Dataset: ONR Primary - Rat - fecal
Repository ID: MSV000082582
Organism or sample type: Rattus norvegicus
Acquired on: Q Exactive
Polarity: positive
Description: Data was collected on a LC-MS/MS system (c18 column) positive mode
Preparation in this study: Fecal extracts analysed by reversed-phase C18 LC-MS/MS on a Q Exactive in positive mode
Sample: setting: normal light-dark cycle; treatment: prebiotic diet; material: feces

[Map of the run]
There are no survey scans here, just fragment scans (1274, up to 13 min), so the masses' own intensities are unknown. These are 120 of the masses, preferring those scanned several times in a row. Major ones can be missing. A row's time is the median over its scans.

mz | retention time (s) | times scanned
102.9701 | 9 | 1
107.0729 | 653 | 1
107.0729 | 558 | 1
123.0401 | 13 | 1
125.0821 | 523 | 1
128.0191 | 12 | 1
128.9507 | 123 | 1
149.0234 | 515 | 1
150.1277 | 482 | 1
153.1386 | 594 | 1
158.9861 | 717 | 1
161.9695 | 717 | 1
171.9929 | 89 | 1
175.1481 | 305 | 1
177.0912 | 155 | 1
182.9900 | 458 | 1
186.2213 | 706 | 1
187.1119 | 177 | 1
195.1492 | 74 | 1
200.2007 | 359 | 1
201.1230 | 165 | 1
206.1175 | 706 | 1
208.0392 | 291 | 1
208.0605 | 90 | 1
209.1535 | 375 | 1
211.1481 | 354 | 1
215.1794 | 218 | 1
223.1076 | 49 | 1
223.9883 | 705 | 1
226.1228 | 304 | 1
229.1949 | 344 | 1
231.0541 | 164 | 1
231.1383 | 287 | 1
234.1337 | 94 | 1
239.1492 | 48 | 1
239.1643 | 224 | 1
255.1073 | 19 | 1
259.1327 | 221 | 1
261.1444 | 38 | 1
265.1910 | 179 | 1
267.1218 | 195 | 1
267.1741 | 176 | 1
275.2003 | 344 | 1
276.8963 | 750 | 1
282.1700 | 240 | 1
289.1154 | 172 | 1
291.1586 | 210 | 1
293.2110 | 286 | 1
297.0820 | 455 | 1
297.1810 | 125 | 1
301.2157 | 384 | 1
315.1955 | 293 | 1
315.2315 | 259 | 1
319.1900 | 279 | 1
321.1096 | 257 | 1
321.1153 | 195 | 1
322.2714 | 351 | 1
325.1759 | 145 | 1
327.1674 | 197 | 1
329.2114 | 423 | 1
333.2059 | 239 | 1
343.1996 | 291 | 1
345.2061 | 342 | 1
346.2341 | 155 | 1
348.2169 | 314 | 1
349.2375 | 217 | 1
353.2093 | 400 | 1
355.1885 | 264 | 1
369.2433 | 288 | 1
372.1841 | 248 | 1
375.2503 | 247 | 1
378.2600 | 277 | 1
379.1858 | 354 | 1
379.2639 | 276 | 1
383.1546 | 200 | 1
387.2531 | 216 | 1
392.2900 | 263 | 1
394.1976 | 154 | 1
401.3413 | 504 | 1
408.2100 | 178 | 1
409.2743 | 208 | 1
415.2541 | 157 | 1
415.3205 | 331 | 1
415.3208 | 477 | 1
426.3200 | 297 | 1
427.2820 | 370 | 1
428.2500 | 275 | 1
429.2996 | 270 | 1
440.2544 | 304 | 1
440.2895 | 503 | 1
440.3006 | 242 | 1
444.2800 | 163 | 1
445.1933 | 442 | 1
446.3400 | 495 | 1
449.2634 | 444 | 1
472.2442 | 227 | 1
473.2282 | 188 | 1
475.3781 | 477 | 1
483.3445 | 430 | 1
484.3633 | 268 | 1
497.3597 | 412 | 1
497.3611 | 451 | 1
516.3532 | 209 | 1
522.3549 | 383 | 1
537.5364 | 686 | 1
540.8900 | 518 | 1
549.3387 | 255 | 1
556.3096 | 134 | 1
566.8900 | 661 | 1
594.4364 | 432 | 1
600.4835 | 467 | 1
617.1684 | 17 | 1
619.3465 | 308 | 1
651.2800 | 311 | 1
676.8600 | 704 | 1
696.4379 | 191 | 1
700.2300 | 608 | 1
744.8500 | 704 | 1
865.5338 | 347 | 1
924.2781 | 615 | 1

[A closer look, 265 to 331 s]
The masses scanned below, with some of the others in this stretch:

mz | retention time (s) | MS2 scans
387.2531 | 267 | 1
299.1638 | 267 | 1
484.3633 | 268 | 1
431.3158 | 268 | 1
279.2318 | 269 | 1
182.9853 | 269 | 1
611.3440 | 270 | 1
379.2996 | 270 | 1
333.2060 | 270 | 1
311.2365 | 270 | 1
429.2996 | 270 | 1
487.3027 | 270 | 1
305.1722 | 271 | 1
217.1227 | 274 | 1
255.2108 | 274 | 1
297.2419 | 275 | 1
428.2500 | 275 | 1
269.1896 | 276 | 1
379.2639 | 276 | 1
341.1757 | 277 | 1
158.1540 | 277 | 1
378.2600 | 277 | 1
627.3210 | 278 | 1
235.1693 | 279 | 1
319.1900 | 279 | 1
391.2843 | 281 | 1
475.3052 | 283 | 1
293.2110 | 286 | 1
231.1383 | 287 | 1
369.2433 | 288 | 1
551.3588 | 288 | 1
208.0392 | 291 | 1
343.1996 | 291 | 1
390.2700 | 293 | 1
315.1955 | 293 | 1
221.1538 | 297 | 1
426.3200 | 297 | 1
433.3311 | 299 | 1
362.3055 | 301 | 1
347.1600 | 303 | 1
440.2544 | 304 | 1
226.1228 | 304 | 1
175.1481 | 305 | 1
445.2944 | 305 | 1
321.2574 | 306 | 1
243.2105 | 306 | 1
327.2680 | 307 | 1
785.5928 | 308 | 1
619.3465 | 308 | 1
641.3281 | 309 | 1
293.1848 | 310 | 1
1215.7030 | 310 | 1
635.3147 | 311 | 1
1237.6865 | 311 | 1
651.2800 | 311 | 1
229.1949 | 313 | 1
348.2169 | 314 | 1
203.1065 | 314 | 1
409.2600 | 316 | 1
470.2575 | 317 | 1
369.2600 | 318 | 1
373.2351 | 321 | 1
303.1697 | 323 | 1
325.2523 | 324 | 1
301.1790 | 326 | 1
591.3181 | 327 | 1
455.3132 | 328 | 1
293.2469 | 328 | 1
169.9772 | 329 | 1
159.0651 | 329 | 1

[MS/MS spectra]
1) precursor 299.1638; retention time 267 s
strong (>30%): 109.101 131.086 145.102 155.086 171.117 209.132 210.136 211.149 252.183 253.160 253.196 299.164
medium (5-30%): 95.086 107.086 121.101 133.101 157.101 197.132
Ion formula C19H23O3+; adduct and structure open. A better scan would help confirm this. Estimated probability 0.96.
Fragment ions: 299.164 C19H23O3+ (precursor) | 211.149 C16H19+ loss of C3H4O3 | 209.132 C16H17+ loss of C3H6O3 | 197.132 C15H17+ loss of C4H6O3 | 171.117 C13H15+ loss of C6H8O3 | 157.101 C12H13+ loss of C7H10O3 | 155.086 C12H11+ loss of C7H12O3 | 145.102 C11H13+ loss of C8H10O3 | 133.101 C10H13+ loss of C9H10O3 | 131.086 C10H11+ loss of C9H12O3 | 121.101 C9H13+ loss of C10H10O3 | 109.101 C8H13+ loss of C11H10O3 | 107.086 C8H11+ loss of C11H12O3 | 95.086 C7H11+

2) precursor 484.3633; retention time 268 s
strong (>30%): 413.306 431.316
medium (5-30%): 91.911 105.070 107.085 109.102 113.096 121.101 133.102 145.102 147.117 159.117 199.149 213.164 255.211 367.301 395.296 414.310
Ion C27H50NO6+, likely [M+NH4]+ of C27H46O6; structure open. Estimated probability 0.93.
Chance of each structure for C27H46O6 [M+NH4]+: 0.17 CC(CCC(O)C(C)C(=O)O)C1CCC2C3C(O)CC4CC(O)CCC4(C)C3CC(O)C12C | 0.09 CC(CCCC(C)(O)C(=O)O)C1CCC2C3C(O)CC4CC(O)CCC4(C)C3CC(O)C12C | 0.05 CC(CCCC(C)C1CCC2C3C(O)CC4CC(O)C(O)CC4(C)C3CC(O)C12C)C(=O)O | 0.04 CC(CC(O)CC(C)C1CCC2C3C(O)CC4CC(O)CCC4(C)C3CC(O)C12C)C(=O)O | 0.03 CC(CCC(O)C(C)C(=O)O)C1C(O)CC2C3C(O)CC4CC(O)CCC4(C)C3CCC21C | 0.62 none of these
Fragment ions: 431.316 C27H43O4+ loss of 2 H2O + NH3 | 413.306 C27H41O3+ | 395.296 C27H39O2+ | 367.301 C26H39O+ | 255.211 C19H27+ | 213.164 C16H21+ | 159.117 C12H15+ | 147.117 C11H15+ | 145.102 C11H13+ | 133.102 C10H13+ | 121.101 C9H13+ | 113.096 C7H13O+ | 109.102 C8H13+ | 107.085 C8H11+ | 105.070 C8H9+

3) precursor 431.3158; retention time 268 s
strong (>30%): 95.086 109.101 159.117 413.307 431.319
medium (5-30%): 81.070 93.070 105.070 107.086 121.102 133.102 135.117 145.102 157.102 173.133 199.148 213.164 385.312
Comes out with scan 2, and together they fit one molecule, C27H46O6, as [M+NH4]+ there and [M+H-2H2O]+ here. So this ion is probably C27H43O4+.
Fragment ions: 431.319 C27H43O4+ (precursor) | 385.312 C26H41O2+ loss of CH2O2 | 213.164 C16H21+ | 199.148 C15H19+ | 173.133 C13H17+ | 159.117 C12H15+ | 157.102 C12H13+ | 145.102 C11H13+ | 135.117 C10H15+ | 133.102 C10H13+ | 121.102 C9H13+ | 109.101 C8H13+ | 107.086 C8H11+ | 105.070 C8H9+ | 95.086 C7H11+ | 93.070 C7H9+ | 81.070 C6H9+

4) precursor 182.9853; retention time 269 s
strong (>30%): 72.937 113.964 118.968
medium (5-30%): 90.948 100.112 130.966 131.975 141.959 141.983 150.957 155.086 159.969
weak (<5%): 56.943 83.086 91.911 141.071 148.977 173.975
Likely inorganic or metal-containing ion. Estimated probability 0.80.

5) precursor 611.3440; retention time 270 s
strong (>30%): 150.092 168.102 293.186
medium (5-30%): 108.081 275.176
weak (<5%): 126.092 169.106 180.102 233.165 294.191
Ion formula probably C33H47N4O7+. Estimated probability 0.85.
Fragment ions: 293.186 C16H25N2O3+ | 275.176 C16H23N2O2+ | 168.102 C9H14NO2+ | 150.092 C9H12NO+ | 108.081 C7H10N+

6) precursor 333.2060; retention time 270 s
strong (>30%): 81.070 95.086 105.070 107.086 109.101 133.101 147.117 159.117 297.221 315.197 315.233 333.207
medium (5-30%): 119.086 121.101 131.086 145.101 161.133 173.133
Ion formula probably C20H29O4+. Estimated probability 0.76.
Fragment ions: 333.207 C20H29O4+ (precursor) | 315.197 C20H27O3+ loss of H2O | 173.133 C13H17+ loss of C7H12O4 | 161.133 C12H17+ loss of C8H12O4 | 159.117 C12H15+ loss of C8H14O4 | 147.117 C11H15+ loss of C9H14O4 | 145.101 C11H13+ loss of C9H16O4 | 133.101 C10H13+ | 131.086 C10H11+ | 121.101 C9H13+ | 119.086 C9H11+ | 109.101 C8H13+ | 107.086 C8H11+ | 105.070 C8H9+ | 95.086 C7H11+ | 81.070 C6H9+

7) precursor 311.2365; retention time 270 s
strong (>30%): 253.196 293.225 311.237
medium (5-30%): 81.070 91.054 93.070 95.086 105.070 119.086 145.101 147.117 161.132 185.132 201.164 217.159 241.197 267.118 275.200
Ion formula C22H31O+; adduct and structure open. Estimated probability 0.99.
Chance of each structure for C22H32O2 [M+H-H2O]+: 0.30 CC(C=O)C1CCC2C3=CC=C4CC(O)CCC4(C)C3CCC21C | 0.03 CC#CC1(O)CCC2C3CCC4CC(=O)CCC4(C)C3CCC21C | 0.67 none of these
Fragment ions: 311.237 C22H31O+ (precursor) | 253.196 C19H25+ loss of C3H6O | 217.159 C15H21O+ loss of C7H10 | 201.164 C15H21+ loss of C7H10O | 185.132 C14H17+ loss of C8H14O | 161.132 C12H17+ loss of C10H14O | 147.117 C11H15+ loss of C11H16O | 145.101 C11H13+ loss of C11H18O | 119.086 C9H11+ loss of C13H20O | 105.070 C8H9+ | 95.086 C7H11+ | 93.070 C7H9+ | 91.054 C7H7+ | 81.070 C6H9+

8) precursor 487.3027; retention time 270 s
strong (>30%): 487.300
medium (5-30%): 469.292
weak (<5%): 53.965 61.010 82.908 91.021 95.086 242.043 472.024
Precursor loses H2O to 469.292. Small ions: 95.086 C7H11+. Ranked ion formulas (unconfirmed): C24H43N2O8+, score 0.14. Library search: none.

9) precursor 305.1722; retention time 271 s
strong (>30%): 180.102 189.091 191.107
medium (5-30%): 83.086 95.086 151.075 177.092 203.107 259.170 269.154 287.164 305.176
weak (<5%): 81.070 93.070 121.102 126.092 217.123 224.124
Ion formula probably C18H25O4+. Estimated probability 0.76.
Fragment ions: 305.176 C18H25O4+ (precursor) | 287.164 C18H23O3+ loss of H2O | 269.154 C18H21O2+ loss of 2 H2O | 259.170 C17H23O2+ loss of CH2O2 | 203.107 C13H15O2+ loss of C5H10O2 | 191.107 C12H15O2+ loss of C6H10O2 | 189.091 C12H13O2+ loss of C6H12O2 | 177.092 C11H13O2+ loss of C7H12O2 | 151.075 C9H11O2+ loss of C9H14O2 | 95.086 C7H11+ | 83.086 C6H11+

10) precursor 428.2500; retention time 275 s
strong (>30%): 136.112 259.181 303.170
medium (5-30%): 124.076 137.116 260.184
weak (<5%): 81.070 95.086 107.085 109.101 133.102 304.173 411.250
Small ions: 136.112 C9H14N+, 124.076 C7H10NO+. No confident formula. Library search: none.

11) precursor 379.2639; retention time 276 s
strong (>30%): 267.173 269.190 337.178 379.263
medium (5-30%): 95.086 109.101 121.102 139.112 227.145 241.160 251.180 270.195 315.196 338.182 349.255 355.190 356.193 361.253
Precursor loses CH2O to 349.255. Small ions: 139.112 C9H15O+, 121.102 C9H13+, 109.101 C8H13+, 95.086 C7H11+. No confident formula. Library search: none.

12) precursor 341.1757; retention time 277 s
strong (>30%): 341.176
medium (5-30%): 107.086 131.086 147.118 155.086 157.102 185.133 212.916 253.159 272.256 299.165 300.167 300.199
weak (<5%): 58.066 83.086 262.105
Precursor loses C2H2O to 299.165. Small ions: 157.102 C12H13+, 155.086 C12H11+, 147.118 C11H15+, 131.086 C10H11+, 107.086 C8H11+, 83.086 C6H11+. No confident formula. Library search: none.

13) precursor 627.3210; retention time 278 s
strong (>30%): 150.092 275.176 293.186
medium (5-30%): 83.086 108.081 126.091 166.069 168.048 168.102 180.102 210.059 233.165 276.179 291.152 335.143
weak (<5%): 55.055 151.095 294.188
Ion formula probably C33H47N4O6S+. Estimated probability 0.81.
Fragment ions: 293.186 C16H25N2O3+ | 291.152 C16H23N2OS+ | 275.176 C16H23N2O2+ | 233.165 C14H21N2O+ | 210.059 C10H12NO2S+ | 180.102 C10H14NO2+ | 168.102 C9H14NO2+ | 168.048 C8H10NOS+ | 166.069 C9H12NS+ | 150.092 C9H12NO+ | 126.091 C7H12NO+ | 108.081 C7H10N+ | 83.086 C6H11+

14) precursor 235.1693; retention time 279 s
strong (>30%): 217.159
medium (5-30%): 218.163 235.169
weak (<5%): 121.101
Ion C15H23O2+, likely [M+H]+ of C15H22O2; structure open. Estimated probability 0.80.
Fragment ions: 235.169 C15H23O2+ (precursor) | 217.159 C15H21O+ loss of H2O

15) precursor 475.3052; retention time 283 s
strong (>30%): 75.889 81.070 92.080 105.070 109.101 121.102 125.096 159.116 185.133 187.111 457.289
Ion formula C28H43O6+; adduct and structure open. Estimated probability 0.93.
Chance of each structure for C28H42O6 [M+H]+: 0.19 CC(CCC(=O)OCC=CCO)C1CCC2C3C(=O)CC4CC(O)CCC4(C)C3CC(=O)C12C | 0.09 Fornicatin E, C=C(C)C1CC(O)C2=C(C(=O)CC3(C)C(C(C)CCC(=O)OC)CCC23C)C1(C)CCC(=O)O | 0.72 none of these
Fragment ions: 187.111 C13H15O+ | 185.133 C14H17+ | 159.116 C12H15+ | 125.096 C8H13O+ | 121.102 C9H13+ | 109.101 C8H13+ | 105.070 C8H9+ | 81.070 C6H9+

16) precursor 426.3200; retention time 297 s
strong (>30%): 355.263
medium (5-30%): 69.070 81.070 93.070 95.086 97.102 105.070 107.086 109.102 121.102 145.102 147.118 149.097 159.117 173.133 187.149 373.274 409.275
Ion C24H44NO5+, likely [M+NH4]+ of C24H40O5; structure open. Estimated probability 0.92.
Fragment ions: 373.274 C24H37O3+ loss of 2 H2O + NH3 | 355.263 C24H35O2+ | 187.149 C14H19+ | 173.133 C13H17+ | 159.117 C12H15+ | 149.097 C10H13O+ | 147.118 C11H15+ | 145.102 C11H13+ | 121.102 C9H13+ | 109.102 C8H13+ | 107.086 C8H11+ | 105.070 C8H9+ | 97.102 C7H13+ | 95.086 C7H11+ | 93.070 C7H9+ | 81.070 C6H9+ | 69.070 C5H9+

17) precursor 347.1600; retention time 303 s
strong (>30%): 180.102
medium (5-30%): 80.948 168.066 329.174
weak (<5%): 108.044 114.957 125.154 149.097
Ranked ion formulas (unconfirmed): C18H23N2O5+, score 0.70. Top candidate: [M+H]+ of C18H22N2O5. If C18H23N2O5+: fragment formulas: 180.102 C10H14NO2+, 168.066 C8H10NO3+, 108.044 C6H6NO+. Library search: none.

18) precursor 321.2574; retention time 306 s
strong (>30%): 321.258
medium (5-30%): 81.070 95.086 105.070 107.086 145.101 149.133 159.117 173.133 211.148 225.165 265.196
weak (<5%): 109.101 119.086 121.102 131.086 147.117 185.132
Ion formula C24H33+; adduct and structure open. Another ion of the same compound would help confirm this. Estimated probability 0.96.
Fragment ions: 321.258 C24H33+ (precursor) | 265.196 C20H25+ loss of C4H8 | 225.165 C17H21+ loss of C7H12 | 211.148 C16H19+ loss of C8H14 | 185.132 C14H17+ loss of C10H16 | 173.133 C13H17+ loss of C11H16 | 159.117 C12H15+ loss of C12H18 | 149.133 C11H17+ loss of C13H16 | 147.117 C11H15+ loss of C13H18 | 145.101 C11H13+ loss of C13H20 | 131.086 C10H11+ loss of C14H22 | 121.102 C9H13+ | 119.086 C9H11+ | 109.101 C8H13+ | 107.086 C8H11+ | 105.070 C8H9+ | 95.086 C7H11+ | 81.070 C6H9+

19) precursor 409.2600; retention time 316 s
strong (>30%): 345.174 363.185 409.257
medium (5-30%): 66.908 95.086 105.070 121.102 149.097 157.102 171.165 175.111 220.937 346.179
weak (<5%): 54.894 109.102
Small ions: 149.097 C10H13O+, 121.102 C9H13+, 105.070 C8H9+, 95.086 C7H11+. No confident formula. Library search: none.

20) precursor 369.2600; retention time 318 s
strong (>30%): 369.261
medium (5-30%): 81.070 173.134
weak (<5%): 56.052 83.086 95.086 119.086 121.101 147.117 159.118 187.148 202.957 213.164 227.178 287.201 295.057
Small ions: 147.117 C11H15+, 121.101 C9H13+, 119.086 C9H11+, 95.086 C7H11+, 83.086 C6H11+, 81.070 C6H9+. No confident formula. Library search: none.

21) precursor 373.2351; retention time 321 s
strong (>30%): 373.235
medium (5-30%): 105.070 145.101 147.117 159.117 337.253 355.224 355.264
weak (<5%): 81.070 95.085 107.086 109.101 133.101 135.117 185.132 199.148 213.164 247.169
Ion formula probably C21H34NaO4+. Estimated probability 0.50.
Chance of each structure for C21H34O4 [M+Na]+: 0.38 Tetrahydrocorticosterone, CC12CC(O)C3C(CCC4CC(O)CCC43C)C1CCC2C(=O)CO | 0.62 none of these
Fragment ions: 373.235 C21H34NaO4+ (precursor) | 355.224 C21H32NaO3+ loss of H2O | 247.169 C16H23O2+ loss of C5H11NaO2 | 213.164 C16H21+ | 199.148 C15H19+ | 185.132 C14H17+ | 159.117 C12H15+ | 147.117 C11H15+ | 145.101 C11H13+ | 135.117 C10H15+ | 133.101 C10H13+ | 109.101 C8H13+ | 107.086 C8H11+ | 105.070 C8H9+ | 95.085 C7H11+ | 81.070 C6H9+

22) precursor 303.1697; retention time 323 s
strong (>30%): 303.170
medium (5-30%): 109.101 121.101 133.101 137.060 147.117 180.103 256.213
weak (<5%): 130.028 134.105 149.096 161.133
Ion formula probably C17H23N2O3+. Estimated probability 0.62.
Chance of each structure for C17H22N2O3 [M+H]+: 0.15 COc1ccc(C(C)Cn2cc[nH]c2=O)cc1OCC1CC1 | 0.85 none of these
Fragment ions: 303.170 C17H23N2O3+ (precursor) | 180.103 C10H14NO2+ loss of C7H9NO | 161.133 C12H17+ loss of C5H6N2O3 | 149.096 C10H13O+ loss of C7H10N2O2 | 147.117 C11H15+ loss of C6H8N2O3 | 137.060 C8H9O2+ loss of C9H14N2O | 133.101 C10H13+ loss of C7H10N2O3 | 121.101 C9H13+ loss of C8H10N2O3 | 109.101 C8H13+ loss of C9H10N2O3

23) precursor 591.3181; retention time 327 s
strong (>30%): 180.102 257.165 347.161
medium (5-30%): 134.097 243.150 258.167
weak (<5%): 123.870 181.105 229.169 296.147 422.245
Ion C33H43N4O6+, likely [M+H]+ of C33H42N4O6; structure open. Estimated probability 0.94.
Fragment ions: 422.245 C25H32N3O3+ loss of C8H11NO3 | 347.161 C18H23N2O5+ | 257.165 C16H21N2O+ | 243.150 C15H19N2O+ | 180.102 C10H14NO2+ | 134.097 C9H12N+

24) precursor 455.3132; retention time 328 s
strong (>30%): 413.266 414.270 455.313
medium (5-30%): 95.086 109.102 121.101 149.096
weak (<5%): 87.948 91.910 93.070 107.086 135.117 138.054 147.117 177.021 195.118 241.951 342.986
Ion formula probably C27H44NaO4+. A better scan would help confirm this. Estimated probability 0.69.
Chance of each structure for C27H44O4 [M+Na]+: 0.20 Calcitetrol, C=C1C(=CC=C2CCCC3(C)C2CCC3C(C)CCC(O)C(C)(C)O)CC(O)CC1O | 0.80 none of these
Fragment ions: 455.313 C27H44NaO4+ (precursor) | 413.266 C24H38NaO4+ loss of C3H6 | 195.118 C15H15+ | 149.096 C10H13O+ | 147.117 C11H15+ | 135.117 C10H15+ | 121.101 C9H13+ | 109.102 C8H13+ | 107.086 C8H11+ | 95.086 C7H11+ | 93.070 C7H9+

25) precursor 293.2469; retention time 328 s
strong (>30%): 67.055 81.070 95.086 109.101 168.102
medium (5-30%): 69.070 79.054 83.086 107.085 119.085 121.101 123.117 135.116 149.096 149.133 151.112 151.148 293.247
Tentatively the lipid FA 18:3 methyl ester (C19H32O2, [M+H]+). Estimated probability 0.58.
Fragment ions: 293.247 C19H33O2+ (precursor) | 151.148 C11H19+ loss of C8H14O2 | 151.112 C10H15O+ loss of C9H18O | 149.133 C11H17+ loss of C8H16O2 | 149.096 C10H13O+ loss of C9H20O | 135.116 C10H15+ loss of C9H18O2 | 123.117 C9H15+ loss of C10H18O2 | 121.101 C9H13+ loss of C10H20O2 | 119.085 C9H11+ loss of C10H22O2 | 109.101 C8H13+ loss of C11H20O2 | 107.085 C8H11+ loss of C11H22O2 | 95.086 C7H11+ loss of C12H22O2 | 83.086 C6H11+ | 81.070 C6H9+ | 79.054 C6H7+ | 69.070 C5H9+ | 67.055 C5H7+

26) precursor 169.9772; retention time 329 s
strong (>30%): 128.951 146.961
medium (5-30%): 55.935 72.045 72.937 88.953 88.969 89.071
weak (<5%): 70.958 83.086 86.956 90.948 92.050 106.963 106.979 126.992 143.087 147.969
Likely inorganic or metal-containing ion. Estimated probability 0.80.

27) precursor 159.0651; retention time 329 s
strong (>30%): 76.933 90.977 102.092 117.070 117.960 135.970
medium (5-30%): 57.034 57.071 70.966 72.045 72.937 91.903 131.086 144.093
Likely inorganic or metal-containing ion. A better scan would help confirm this. Estimated probability 0.78.

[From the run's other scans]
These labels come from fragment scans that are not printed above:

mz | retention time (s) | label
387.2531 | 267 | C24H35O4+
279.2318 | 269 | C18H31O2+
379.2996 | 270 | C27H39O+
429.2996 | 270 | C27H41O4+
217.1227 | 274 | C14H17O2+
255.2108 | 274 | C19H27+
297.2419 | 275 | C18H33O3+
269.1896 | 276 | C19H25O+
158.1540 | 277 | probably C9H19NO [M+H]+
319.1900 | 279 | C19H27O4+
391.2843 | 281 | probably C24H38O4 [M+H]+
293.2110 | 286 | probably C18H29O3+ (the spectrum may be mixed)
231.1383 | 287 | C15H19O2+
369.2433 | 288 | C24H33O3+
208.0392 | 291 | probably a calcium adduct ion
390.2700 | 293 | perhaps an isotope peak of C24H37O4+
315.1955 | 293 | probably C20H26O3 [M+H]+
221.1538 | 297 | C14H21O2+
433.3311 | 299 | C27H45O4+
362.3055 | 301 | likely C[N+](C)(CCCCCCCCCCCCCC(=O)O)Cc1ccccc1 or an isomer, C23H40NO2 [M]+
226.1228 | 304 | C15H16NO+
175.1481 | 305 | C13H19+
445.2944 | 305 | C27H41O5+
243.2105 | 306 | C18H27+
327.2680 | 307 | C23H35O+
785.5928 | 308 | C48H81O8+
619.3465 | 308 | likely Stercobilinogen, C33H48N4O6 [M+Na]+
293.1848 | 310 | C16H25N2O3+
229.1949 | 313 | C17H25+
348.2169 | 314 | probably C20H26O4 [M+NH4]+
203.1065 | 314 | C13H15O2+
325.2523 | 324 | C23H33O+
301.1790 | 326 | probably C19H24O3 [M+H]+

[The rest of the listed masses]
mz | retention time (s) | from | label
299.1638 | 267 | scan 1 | probably C19H23O3+
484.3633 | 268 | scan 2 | probably C27H46O6 [M+NH4]+
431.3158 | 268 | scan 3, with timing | probably [M+H-2H2O]+ of the molecule that gives 484.3633 (C27H46O6)
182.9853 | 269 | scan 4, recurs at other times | probably an inorganic or metal-containing ion (perhaps background, or a peak's tail)
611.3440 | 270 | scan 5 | tentatively C33H47N4O7+
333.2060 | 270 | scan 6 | tentatively C20H29O4+
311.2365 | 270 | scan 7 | C22H31O+
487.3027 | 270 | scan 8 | no label
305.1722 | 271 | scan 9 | tentatively C18H25O4+
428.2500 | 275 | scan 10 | no label
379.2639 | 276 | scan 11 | no label
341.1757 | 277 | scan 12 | no label
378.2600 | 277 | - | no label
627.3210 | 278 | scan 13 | tentatively C33H47N4O6S+
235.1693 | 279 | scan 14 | probably C15H22O2 [M+H]+
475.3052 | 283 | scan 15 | C28H43O6+
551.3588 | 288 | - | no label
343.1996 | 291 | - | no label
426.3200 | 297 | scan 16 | probably C24H40O5 [M+NH4]+
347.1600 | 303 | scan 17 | no label
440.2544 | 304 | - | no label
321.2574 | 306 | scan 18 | probably C24H33+
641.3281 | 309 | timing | probably [M+2Na-H]+ of the molecule that gives 619.3465 (likely Stercobilinogen)
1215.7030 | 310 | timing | probably [2M+Na]+ of the molecule that gives 619.3465 (likely Stercobilinogen)
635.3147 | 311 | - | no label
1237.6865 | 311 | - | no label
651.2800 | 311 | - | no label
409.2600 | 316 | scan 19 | no label
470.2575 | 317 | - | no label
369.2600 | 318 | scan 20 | no label
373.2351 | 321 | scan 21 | tentatively C21H34NaO4+
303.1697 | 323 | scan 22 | tentatively C17H23N2O3+
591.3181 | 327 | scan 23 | probably C33H42N4O6 [M+H]+
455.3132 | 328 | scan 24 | tentatively C27H44NaO4+
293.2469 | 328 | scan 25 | tentatively FA 18:3 methyl ester, C19H32O2 [M+H]+
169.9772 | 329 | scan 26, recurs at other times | probably an inorganic or metal-containing ion (perhaps background, or a peak's tail)
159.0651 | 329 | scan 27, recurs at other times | probably an inorganic or metal-containing ion (perhaps background, or a peak's tail)

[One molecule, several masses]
- At 268 s, 2 masses probably come from one molecule, C27H46O6: 484.3633 [M+NH4]+ and 431.3158 [M+H-2H2O]+.
- At 308 s, 3 masses probably come from one molecule, likely Stercobilinogen (C33H48N4O6): 619.3465 [M+Na]+, 641.3281 [M+2Na-H]+ and 1215.7030 [2M+Na]+.